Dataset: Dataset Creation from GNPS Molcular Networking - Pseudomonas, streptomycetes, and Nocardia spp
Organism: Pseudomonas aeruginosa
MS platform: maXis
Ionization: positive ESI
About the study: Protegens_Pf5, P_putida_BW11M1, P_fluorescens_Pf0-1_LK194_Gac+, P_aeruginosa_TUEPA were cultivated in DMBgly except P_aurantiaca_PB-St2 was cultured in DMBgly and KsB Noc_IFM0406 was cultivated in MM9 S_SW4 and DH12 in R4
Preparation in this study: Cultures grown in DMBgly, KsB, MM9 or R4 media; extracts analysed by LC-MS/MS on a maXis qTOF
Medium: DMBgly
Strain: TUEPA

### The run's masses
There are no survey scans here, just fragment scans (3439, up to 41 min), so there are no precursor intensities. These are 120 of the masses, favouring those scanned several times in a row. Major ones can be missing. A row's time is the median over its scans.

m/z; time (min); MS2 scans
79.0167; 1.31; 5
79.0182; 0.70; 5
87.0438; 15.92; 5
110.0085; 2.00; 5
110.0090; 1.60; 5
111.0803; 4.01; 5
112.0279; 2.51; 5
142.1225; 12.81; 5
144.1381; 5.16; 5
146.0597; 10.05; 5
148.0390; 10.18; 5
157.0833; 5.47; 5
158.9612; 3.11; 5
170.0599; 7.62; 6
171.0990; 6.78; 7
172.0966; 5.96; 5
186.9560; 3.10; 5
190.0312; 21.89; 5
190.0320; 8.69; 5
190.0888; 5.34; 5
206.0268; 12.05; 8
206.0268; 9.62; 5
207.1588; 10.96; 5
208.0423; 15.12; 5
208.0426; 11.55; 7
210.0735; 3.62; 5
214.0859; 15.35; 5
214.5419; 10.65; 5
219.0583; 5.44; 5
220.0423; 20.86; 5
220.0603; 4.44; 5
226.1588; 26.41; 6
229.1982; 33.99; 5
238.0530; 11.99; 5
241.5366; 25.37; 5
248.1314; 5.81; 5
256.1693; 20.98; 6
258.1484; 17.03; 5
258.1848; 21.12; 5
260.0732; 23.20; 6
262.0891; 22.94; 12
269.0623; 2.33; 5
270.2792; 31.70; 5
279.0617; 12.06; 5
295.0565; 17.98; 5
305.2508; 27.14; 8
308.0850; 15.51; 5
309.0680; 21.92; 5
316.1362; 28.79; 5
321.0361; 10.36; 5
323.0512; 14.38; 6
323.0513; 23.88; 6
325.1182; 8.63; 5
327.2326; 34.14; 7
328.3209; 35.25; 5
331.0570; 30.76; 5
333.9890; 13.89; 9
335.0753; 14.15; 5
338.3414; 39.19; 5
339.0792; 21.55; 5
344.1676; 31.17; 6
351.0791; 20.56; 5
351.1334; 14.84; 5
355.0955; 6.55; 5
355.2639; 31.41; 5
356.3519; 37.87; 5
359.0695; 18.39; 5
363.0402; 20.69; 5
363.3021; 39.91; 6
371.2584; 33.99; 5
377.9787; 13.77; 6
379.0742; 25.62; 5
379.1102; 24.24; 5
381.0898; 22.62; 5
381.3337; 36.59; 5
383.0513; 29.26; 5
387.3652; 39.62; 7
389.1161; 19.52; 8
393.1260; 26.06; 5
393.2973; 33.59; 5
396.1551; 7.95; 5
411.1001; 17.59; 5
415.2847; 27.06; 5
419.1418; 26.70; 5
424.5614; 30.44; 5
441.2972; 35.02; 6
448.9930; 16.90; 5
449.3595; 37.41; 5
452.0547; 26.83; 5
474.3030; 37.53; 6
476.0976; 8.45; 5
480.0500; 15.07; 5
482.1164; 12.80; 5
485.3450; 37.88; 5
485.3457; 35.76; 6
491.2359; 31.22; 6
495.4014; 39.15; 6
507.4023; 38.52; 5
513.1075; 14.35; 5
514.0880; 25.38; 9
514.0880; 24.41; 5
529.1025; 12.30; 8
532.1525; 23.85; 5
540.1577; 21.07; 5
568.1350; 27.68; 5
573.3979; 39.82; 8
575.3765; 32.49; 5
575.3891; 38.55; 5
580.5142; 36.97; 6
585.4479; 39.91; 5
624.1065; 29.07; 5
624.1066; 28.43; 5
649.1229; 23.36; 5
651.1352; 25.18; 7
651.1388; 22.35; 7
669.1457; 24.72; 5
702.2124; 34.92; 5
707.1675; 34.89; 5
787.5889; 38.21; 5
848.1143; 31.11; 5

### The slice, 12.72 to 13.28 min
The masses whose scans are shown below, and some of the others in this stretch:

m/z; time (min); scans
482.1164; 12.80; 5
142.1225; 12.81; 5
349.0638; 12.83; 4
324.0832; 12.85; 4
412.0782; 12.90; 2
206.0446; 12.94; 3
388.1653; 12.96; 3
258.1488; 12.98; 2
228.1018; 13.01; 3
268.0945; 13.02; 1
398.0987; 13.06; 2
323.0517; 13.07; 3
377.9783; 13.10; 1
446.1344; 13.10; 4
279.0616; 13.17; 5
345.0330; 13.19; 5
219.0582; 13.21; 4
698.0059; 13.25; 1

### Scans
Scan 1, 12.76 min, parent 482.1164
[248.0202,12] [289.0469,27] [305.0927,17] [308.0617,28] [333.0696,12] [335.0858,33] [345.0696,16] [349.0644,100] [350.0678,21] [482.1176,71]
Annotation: Likely formula C27H19N3O4S ([M+H]+, ion C27H20N3O4S+).
Peak formulas, by exact mass: 482.1176 = C27H20N3O4S+ precursor; 349.0644 = C19H13N2O3S+; 345.0696 = C20H13N2O2S+; 335.0858 = C19H15N2O2S+; 333.0696 = C19H13N2O2S+; 305.0927 = C18H13N2O3+

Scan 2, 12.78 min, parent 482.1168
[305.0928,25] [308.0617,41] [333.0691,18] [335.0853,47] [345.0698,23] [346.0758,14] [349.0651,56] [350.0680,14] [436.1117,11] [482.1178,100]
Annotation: Likely formula C27H19N3O4S ([M+H]+, ion C27H20N3O4S+).
Peak formulas, by exact mass: 482.1178 = C27H20N3O4S+ precursor; 436.1117 = C26H18N3O2S+; 349.0651 = C19H13N2O3S+; 345.0698 = C20H13N2O2S+; 335.0853 = C19H15N2O2S+; 333.0691 = C19H13N2O2S+; 305.0928 = C18H13N2O3+

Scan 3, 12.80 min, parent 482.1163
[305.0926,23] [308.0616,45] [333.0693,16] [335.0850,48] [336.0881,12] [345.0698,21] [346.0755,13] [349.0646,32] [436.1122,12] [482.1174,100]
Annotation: Likely formula C27H19N3O4S ([M+H]+, ion C27H20N3O4S+).
Peak formulas, by exact mass: 482.1174 = C27H20N3O4S+ precursor; 436.1122 = C26H18N3O2S+; 349.0646 = C19H13N2O3S+; 345.0698 = C20H13N2O2S+; 335.0850 = C19H15N2O2S+; 333.0693 = C19H13N2O2S+; 305.0926 = C18H13N2O3+

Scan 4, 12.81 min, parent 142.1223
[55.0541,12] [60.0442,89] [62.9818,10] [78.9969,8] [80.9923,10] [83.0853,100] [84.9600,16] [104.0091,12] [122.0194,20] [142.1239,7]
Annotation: Likely formula C8H15NO ([M+H]+, ion C8H16NO+).
Structure candidates for C8H15NO [M+H]+, most likely first: N-Cyclohexylacetamide, CC(=O)NC1CCCCC1 (0.26); not listed (0.74)
Peak formulas, by exact mass: 142.1239 = C8H16NO+ precursor; 83.0853 = C6H11+; 60.0442 = C2H6NO+; 55.0541 = C4H7+

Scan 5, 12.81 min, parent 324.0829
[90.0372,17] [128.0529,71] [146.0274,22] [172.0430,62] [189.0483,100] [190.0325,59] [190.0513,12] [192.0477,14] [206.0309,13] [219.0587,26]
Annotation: Likely formula C14H17N3O2S2 ([M+H]+, ion C14H18N3O2S2+).
Peak formulas, by exact mass: 219.0587 = C11H11N2OS+; 206.0309 = C7H12NO2S2+; 192.0477 = C10H10NOS+; 189.0483 = C10H9N2S+; 172.0430 = C7H10NO2S+; 146.0274 = C5H8NO2S+; 128.0529 = C6H10NS+; 90.0372 = C3H8NS+

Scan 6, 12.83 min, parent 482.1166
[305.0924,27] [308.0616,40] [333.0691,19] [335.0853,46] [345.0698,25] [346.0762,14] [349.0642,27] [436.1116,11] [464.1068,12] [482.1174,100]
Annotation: Likely formula C27H19N3O4S ([M+H]+, ion C27H20N3O4S+).
Peak formulas, by exact mass: 482.1174 = C27H20N3O4S+ precursor; 464.1068 = C27H18N3O3S+; 436.1116 = C26H18N3O2S+; 349.0642 = C19H13N2O3S+; 346.0762 = C20H14N2O2S+•; 345.0698 = C20H13N2O2S+; 335.0853 = C19H15N2O2S+; 333.0691 = C19H13N2O2S+; 305.0924 = C18H13N2O3+

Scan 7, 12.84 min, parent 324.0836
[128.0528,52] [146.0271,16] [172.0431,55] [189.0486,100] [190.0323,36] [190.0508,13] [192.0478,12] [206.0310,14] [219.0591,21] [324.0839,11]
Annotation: Likely formula C14H17N3O2S2 ([M+H]+, ion C14H18N3O2S2+).
Peak formulas, by exact mass: 324.0839 = C14H18N3O2S2+ precursor; 219.0591 = C11H11N2OS+; 206.0310 = C7H12NO2S2+; 192.0478 = C10H10NOS+; 189.0486 = C10H9N2S+; 172.0431 = C7H10NO2S+; 146.0271 = C5H8NO2S+; 128.0528 = C6H10NS+

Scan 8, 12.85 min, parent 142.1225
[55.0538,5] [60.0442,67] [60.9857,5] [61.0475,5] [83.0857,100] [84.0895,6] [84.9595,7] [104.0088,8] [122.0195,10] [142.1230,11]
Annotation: Likely formula C8H15NO ([M+H]+, ion C8H16NO+).
Structure candidates for C8H15NO [M+H]+, most likely first: N-Cyclohexylacetamide, CC(=O)NC1CCCCC1 (0.26); not listed (0.74)
Peak formulas, by exact mass: 142.1230 = C8H16NO+ precursor; 83.0857 = C6H11+; 60.0442 = C2H6NO+; 55.0538 = C4H7+

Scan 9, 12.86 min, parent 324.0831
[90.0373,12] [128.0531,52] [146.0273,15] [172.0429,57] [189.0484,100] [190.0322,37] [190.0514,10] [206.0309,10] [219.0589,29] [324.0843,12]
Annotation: Likely formula C14H17N3O2S2 ([M+H]+, ion C14H18N3O2S2+).
Peak formulas, by exact mass: 324.0843 = C14H18N3O2S2+ precursor; 219.0589 = C11H11N2OS+; 206.0309 = C7H12NO2S2+; 189.0484 = C10H9N2S+; 172.0429 = C7H10NO2S+; 146.0273 = C5H8NO2S+; 128.0531 = C6H10NS+; 90.0373 = C3H8NS+

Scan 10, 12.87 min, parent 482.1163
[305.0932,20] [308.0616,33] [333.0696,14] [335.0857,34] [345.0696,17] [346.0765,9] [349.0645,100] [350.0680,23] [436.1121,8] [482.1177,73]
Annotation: Likely formula C27H19N3O4S ([M+H]+, ion C27H20N3O4S+).
Peak formulas, by exact mass: 482.1177 = C27H20N3O4S+ precursor; 436.1121 = C26H18N3O2S+; 349.0645 = C19H13N2O3S+; 345.0696 = C20H13N2O2S+; 335.0857 = C19H15N2O2S+; 333.0696 = C19H13N2O2S+; 305.0932 = C18H13N2O3+

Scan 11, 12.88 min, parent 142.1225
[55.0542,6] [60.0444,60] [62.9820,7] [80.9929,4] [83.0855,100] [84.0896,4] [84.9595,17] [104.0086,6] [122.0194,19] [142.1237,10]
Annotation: Likely formula C8H15NO ([M+H]+, ion C8H16NO+).
Structure candidates for C8H15NO [M+H]+, most likely first: N-Cyclohexylacetamide, CC(=O)NC1CCCCC1 (0.26); not listed (0.74)
Peak formulas, by exact mass: 142.1237 = C8H16NO+ precursor; 83.0855 = C6H11+; 60.0444 = C2H6NO+; 55.0542 = C4H7+

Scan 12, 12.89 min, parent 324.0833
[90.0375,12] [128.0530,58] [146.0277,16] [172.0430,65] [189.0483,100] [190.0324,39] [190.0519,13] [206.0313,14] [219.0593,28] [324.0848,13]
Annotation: Likely formula C14H17N3O2S2 ([M+H]+, ion C14H18N3O2S2+).
Peak formulas, by exact mass: 324.0848 = C14H18N3O2S2+ precursor; 219.0593 = C11H11N2OS+; 206.0313 = C7H12NO2S2+; 189.0483 = C10H9N2S+; 172.0430 = C7H10NO2S+; 146.0277 = C5H8NO2S+; 128.0530 = C6H10NS+; 90.0375 = C3H8NS+

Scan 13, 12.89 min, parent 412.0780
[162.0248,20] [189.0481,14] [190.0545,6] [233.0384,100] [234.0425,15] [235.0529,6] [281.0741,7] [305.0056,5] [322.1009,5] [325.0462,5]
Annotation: Tentative formulas, best first: C20H18N3O3S2+ 0.66. If C20H18N3O3S2+: fragment formulas: 325.0462 C17H13N2OS2+, 322.1009 C18H16N3OS+, 305.0056 C13H9N2O3S2+, 281.0741 C16H13N2OS+, 235.0529 C11H11N2O2S+, 189.0481 C10H9N2S+. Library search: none.

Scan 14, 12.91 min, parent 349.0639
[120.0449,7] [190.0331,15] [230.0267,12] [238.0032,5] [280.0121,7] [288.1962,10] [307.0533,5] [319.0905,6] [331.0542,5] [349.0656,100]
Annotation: Neutral losses: H2O to 331.0542, C2H2O to 307.0533. No formula scored well. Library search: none.

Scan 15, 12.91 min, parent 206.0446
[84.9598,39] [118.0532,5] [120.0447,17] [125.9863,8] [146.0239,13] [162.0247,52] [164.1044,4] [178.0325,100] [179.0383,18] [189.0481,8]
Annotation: Ion formula probably C10H8NO4+. A better scan would help confirm this. Some main peaks are unassigned, so the spectrum may be mixed.

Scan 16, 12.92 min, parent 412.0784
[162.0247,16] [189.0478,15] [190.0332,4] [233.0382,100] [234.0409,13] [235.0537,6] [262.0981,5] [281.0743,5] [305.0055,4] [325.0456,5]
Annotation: Tentative formulas, best first: C20H18N3O3S2+ 0.18. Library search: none.

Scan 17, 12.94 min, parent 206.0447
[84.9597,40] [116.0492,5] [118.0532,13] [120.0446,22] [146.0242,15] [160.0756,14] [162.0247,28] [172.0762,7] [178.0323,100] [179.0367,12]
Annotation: Ion formula probably C10H8NO4+. A better scan would help confirm this. Some main peaks are unassigned, so the spectrum may be mixed.

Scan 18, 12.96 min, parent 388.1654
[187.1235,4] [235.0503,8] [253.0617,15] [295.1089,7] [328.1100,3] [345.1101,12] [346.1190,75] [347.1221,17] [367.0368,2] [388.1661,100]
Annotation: Likely formula C23H21N3O3 ([M+H]+, ion C23H22N3O3+).
Peak formulas, by exact mass: 388.1661 = C23H22N3O3+ precursor; 346.1190 = C20H16N3O3+; 345.1101 = C20H15N3O3+•; 295.1089 = C17H15N2O3+; 253.0617 = C14H9N2O3+; 187.1235 = C12H15N2+

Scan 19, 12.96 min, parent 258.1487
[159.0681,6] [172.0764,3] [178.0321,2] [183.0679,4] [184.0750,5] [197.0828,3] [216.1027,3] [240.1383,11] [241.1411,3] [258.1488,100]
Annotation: Neutral losses: H2O to 240.1383, C3H6 to 216.1027. No formula scored well. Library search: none.

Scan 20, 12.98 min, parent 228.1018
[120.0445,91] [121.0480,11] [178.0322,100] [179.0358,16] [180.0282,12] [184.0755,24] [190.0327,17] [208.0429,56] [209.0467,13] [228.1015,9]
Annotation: Ion formula probably C14H14NO2+. Some main peaks are unassigned, so the spectrum may be mixed.

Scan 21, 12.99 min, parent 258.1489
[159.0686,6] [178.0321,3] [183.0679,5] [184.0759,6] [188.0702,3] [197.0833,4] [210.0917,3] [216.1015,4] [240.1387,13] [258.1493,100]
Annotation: Best formula C16H19NO2 as [M+H]+; not identified further.
Peak formulas, by exact mass: 258.1493 = C16H20NO2+ precursor; 240.1387 = C16H18NO+; 216.1015 = C13H14NO2+; 210.0917 = C14H12NO+; 197.0833 = C13H11NO+•; 188.0702 = C11H10NO2+; 184.0759 = C12H10NO+; 183.0679 = C12H9NO+•; 159.0686 = C10H9NO+•

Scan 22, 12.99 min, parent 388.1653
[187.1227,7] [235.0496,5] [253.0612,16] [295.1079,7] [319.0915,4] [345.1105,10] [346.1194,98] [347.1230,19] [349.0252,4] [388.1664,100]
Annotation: Likely formula C23H21N3O3 ([M+H]+, ion C23H22N3O3+).
Peak formulas, by exact mass: 388.1664 = C23H22N3O3+ precursor; 346.1194 = C20H16N3O3+; 345.1105 = C20H15N3O3+•; 295.1079 = C17H15N2O3+; 253.0612 = C14H9N2O3+; 187.1227 = C12H15N2+

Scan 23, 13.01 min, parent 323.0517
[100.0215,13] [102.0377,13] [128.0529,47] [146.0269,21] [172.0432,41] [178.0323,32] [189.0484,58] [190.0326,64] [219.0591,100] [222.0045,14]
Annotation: Likely formula C14H14N2O3S2 ([M+H]+, ion C14H15N2O3S2+).
Structure candidates for C14H14N2O3S2 [M+H]+, most likely first: CN1C(C(=O)O)CSC1c1csc(-c2ccccc2O)n1 (0.20); not listed (0.80)
Peak formulas, by exact mass: 222.0045 = C10H8NOS2+; 219.0591 = C11H11N2OS+; 189.0484 = C10H9N2S+; 178.0323 = C9H8NOS+; 172.0432 = C7H10NO2S+; 146.0269 = C5H8NO2S+; 128.0529 = C6H10NS+; 102.0377 = C4H8NS+; 100.0215 = C4H6NS+

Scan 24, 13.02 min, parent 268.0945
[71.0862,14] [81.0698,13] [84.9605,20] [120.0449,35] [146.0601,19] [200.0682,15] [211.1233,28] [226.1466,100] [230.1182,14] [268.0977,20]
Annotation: Low-mass fragments fit 81.0698 C6H9+, 71.0862 C5H11+. No formula scored well. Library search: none.

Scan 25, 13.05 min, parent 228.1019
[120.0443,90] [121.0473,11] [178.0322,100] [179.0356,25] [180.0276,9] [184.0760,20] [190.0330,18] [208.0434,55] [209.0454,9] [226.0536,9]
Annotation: Ion formula probably C14H14NO2+. Some main peaks are unassigned, so the spectrum may be mixed.

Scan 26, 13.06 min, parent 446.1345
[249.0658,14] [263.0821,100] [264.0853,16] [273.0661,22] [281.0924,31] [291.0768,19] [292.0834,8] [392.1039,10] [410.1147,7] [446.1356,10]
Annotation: Likely formula C24H19N3O6 ([M+H]+, ion C24H20N3O6+).
Peak formulas, by exact mass: 446.1356 = C24H20N3O6+ precursor; 410.1147 = C24H16N3O4+; 392.1039 = C24H14N3O3+; 291.0768 = C17H11N2O3+; 281.0924 = C16H13N2O3+; 273.0661 = C17H9N2O2+; 263.0821 = C16H11N2O2+; 249.0658 = C15H9N2O2+

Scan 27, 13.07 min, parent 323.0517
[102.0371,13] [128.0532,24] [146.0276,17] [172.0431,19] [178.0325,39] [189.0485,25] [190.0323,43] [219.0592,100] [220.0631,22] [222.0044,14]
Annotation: [M+H]+ of C14H14N2O3S2; a weak lead is CN1C(C(=O)O)CSC1c1csc(-c2ccccc2O)n1 or something close to it.
Structure candidates for C14H14N2O3S2 [M+H]+, most likely first: CN1C(C(=O)O)CSC1c1csc(-c2ccccc2O)n1 (0.29); not listed (0.71)
Peak formulas, by exact mass: 222.0044 = C10H8NOS2+; 219.0592 = C11H11N2OS+; 189.0485 = C10H9N2S+; 178.0325 = C9H8NOS+; 172.0431 = C7H10NO2S+; 146.0276 = C5H8NO2S+; 128.0532 = C6H10NS+; 102.0371 = C4H8NS+

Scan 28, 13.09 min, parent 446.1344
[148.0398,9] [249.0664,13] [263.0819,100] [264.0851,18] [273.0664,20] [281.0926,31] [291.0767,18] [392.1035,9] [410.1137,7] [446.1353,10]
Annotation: Likely formula C24H19N3O6 ([M+H]+, ion C24H20N3O6+).
Peak formulas, by exact mass: 446.1353 = C24H20N3O6+ precursor; 410.1137 = C24H16N3O4+; 392.1035 = C24H14N3O3+; 291.0767 = C17H11N2O3+; 281.0926 = C16H13N2O3+; 273.0664 = C17H9N2O2+; 263.0819 = C16H11N2O2+; 249.0664 = C15H9N2O2+; 148.0398 = C8H6NO2+

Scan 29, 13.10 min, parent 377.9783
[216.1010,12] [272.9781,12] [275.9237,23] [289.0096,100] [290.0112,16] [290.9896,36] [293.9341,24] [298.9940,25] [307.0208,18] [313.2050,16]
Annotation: Likely iron adduct ion: FeC12H15O8Cl+.

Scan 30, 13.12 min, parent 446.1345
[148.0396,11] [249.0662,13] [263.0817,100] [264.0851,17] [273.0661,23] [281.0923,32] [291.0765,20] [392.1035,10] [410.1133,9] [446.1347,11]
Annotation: Likely formula C24H19N3O6 ([M+H]+, ion C24H20N3O6+).
Peak formulas, by exact mass: 446.1347 = C24H20N3O6+ precursor; 410.1133 = C24H16N3O4+; 392.1035 = C24H14N3O3+; 291.0765 = C17H11N2O3+; 281.0923 = C16H13N2O3+; 273.0661 = C17H9N2O2+; 263.0817 = C16H11N2O2+; 249.0662 = C15H9N2O2+; 148.0396 = C8H6NO2+

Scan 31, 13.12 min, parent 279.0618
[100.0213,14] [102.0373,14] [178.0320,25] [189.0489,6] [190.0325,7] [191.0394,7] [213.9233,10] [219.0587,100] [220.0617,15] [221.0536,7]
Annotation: Likely formula C13H14N2OS2 ([M+H]+, ion C13H15N2OS2+).
Peak formulas, by exact mass: 219.0587 = C11H11N2OS+; 189.0489 = C10H9N2S+; 178.0320 = C9H8NOS+; 102.0373 = C4H8NS+; 100.0213 = C4H6NS+

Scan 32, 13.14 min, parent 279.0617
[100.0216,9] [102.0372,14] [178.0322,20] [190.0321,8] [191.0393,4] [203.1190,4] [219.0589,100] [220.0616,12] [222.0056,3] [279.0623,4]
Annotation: Likely formula C13H14N2OS2 ([M+H]+, ion C13H15N2OS2+).
Peak formulas, by exact mass: 279.0623 = C13H15N2OS2+ precursor; 219.0589 = C11H11N2OS+; 203.1190 = C12H15N2O+; 178.0322 = C9H8NOS+; 102.0372 = C4H8NS+; 100.0216 = C4H6NS+

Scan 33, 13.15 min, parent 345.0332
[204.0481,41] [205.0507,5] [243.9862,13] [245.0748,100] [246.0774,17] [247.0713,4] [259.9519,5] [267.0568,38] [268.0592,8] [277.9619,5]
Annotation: Tentatively CN1C(C(=O)O)CSC1c1csc(-c2ccccc2O)n1 (C14H14N2O3S2, [M+Na]+). Class: Carboxylic acids and derivatives. Another ion of the same compound would help confirm this.
Peak formulas, by exact mass: 267.0568 = C13H12N2NaOS+; 245.0748 = C13H13N2OS+; 243.9862 = C10H7NNaOS2+; 204.0481 = C11H10NOS+

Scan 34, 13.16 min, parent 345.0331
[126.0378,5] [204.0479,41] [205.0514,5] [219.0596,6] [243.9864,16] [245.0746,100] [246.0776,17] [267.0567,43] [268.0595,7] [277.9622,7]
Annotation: Tentatively CN1C(C(=O)O)CSC1c1csc(-c2ccccc2O)n1 (C14H14N2O3S2, [M+Na]+). Class: Carboxylic acids and derivatives. Another ion of the same compound would help confirm this.
Peak formulas, by exact mass: 267.0567 = C13H12N2NaOS+; 245.0746 = C13H13N2OS+; 243.9864 = C10H7NNaOS2+; 219.0596 = C11H11N2OS+; 204.0479 = C11H10NOS+; 126.0378 = C6H8NS+

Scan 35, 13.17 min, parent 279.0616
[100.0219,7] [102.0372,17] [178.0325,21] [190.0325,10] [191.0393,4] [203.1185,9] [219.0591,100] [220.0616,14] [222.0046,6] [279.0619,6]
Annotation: Likely formula C13H14N2OS2 ([M+H]+, ion C13H15N2OS2+).
Peak formulas, by exact mass: 279.0619 = C13H15N2OS2+ precursor; 222.0046 = C10H8NOS2+; 219.0591 = C11H11N2OS+; 203.1185 = C12H15N2O+; 178.0325 = C9H8NOS+; 102.0372 = C4H8NS+; 100.0219 = C4H6NS+

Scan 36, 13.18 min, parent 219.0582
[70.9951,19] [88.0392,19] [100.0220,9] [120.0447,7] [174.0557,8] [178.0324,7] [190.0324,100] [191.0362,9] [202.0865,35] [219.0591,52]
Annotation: Ion formula probably C11H11N2OS+.
Peak formulas, by exact mass: 219.0591 = C11H11N2OS+ precursor; 178.0324 = C9H8NOS+; 120.0447 = C7H6NO+; 100.0220 = C4H6NS+; 70.9951 = C3H3S+

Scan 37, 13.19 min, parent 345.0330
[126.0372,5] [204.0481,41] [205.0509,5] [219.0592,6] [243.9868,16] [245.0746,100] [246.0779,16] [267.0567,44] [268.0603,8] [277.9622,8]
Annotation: Tentatively CN1C(C(=O)O)CSC1c1csc(-c2ccccc2O)n1 (C14H14N2O3S2, [M+Na]+). Another ion of the same compound would help confirm this.
Peak formulas, by exact mass: 267.0567 = C13H12N2NaOS+; 245.0746 = C13H13N2OS+; 243.9868 = C10H7NNaOS2+; 219.0592 = C11H11N2OS+; 204.0481 = C11H10NOS+; 126.0372 = C6H8NS+

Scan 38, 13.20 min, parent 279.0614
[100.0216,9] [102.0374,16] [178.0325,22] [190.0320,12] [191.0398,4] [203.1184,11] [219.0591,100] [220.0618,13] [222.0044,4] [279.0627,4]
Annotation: Likely formula C13H14N2OS2 ([M+H]+, ion C13H15N2OS2+).
Peak formulas, by exact mass: 279.0627 = C13H15N2OS2+ precursor; 222.0044 = C10H8NOS2+; 219.0591 = C11H11N2OS+; 203.1184 = C12H15N2O+; 178.0325 = C9H8NOS+; 102.0374 = C4H8NS+; 100.0216 = C4H6NS+

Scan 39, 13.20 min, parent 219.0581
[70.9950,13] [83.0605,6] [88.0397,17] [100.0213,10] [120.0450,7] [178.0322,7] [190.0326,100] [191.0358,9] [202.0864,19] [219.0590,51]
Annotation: Ion formula probably C11H11N2OS+.
Peak formulas, by exact mass: 219.0590 = C11H11N2OS+ precursor; 178.0322 = C9H8NOS+; 120.0450 = C7H6NO+; 100.0213 = C4H6NS+; 83.0605 = C4H7N2+; 70.9950 = C3H3S+

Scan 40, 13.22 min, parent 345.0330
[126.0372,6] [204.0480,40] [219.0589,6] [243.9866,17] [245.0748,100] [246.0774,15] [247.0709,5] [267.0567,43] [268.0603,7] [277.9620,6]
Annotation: Tentative formulas, best first: C14H14N2NaO3S2+ 0.11. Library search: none.

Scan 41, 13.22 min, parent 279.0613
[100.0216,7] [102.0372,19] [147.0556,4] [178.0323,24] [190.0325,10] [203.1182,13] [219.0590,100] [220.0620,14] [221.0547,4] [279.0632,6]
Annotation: Likely formula C13H14N2OS2 ([M+H]+, ion C13H15N2OS2+).
Peak formulas, by exact mass: 279.0632 = C13H15N2OS2+ precursor; 219.0590 = C11H11N2OS+; 203.1182 = C12H15N2O+; 178.0323 = C9H8NOS+; 147.0556 = C8H7N2O+; 102.0372 = C4H8NS+; 100.0216 = C4H6NS+

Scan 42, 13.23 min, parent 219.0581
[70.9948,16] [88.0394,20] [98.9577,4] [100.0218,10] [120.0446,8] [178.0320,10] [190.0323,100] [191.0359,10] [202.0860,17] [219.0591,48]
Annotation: Ion formula probably C11H11N2OS+.
Peak formulas, by exact mass: 219.0591 = C11H11N2OS+ precursor; 178.0320 = C9H8NOS+; 120.0446 = C7H6NO+; 100.0218 = C4H6NS+; 70.9948 = C3H3S+

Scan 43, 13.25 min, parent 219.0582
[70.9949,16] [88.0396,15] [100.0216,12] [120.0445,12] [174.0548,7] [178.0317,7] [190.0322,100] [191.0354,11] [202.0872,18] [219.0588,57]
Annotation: Ion formula probably C11H11N2OS+.
Peak formulas, by exact mass: 219.0588 = C11H11N2OS+ precursor; 178.0317 = C9H8NOS+; 120.0445 = C7H6NO+; 100.0216 = C4H6NS+; 70.9949 = C3H3S+

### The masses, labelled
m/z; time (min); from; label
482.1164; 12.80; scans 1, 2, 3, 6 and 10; probably C27H19N3O4S [M+H]+
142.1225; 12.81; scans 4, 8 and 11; probably C8H15NO [M+H]+
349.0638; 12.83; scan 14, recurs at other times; unassigned (perhaps background, or a peak's tail)
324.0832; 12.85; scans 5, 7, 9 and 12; probably C14H17N3O2S2 [M+H]+
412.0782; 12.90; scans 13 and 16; unassigned
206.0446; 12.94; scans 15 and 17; tentatively C10H8NO4+ (the spectrum may be mixed)
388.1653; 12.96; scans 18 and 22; probably C23H21N3O3 [M+H]+
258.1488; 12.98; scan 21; probably C16H19NO2 [M+H]+
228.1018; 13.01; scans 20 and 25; tentatively C14H14NO2+ (the spectrum may be mixed)
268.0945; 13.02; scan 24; unassigned
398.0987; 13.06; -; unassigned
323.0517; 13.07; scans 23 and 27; tentatively CN1C(C(=O)O)CSC1c1csc(-c2ccccc2O)n1 or an isomer, C14H14N2O3S2 [M+H]+
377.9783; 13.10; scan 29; probably an iron adduct ion
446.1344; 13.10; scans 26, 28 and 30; probably C24H19N3O6 [M+H]+
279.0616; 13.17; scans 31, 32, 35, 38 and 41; probably C13H14N2OS2 [M+H]+
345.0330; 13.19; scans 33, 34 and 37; tentatively CN1C(C(=O)O)CSC1c1csc(-c2ccccc2O)n1, C14H14N2O3S2 [M+Na]+
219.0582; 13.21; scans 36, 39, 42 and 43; tentatively C11H11N2OS+
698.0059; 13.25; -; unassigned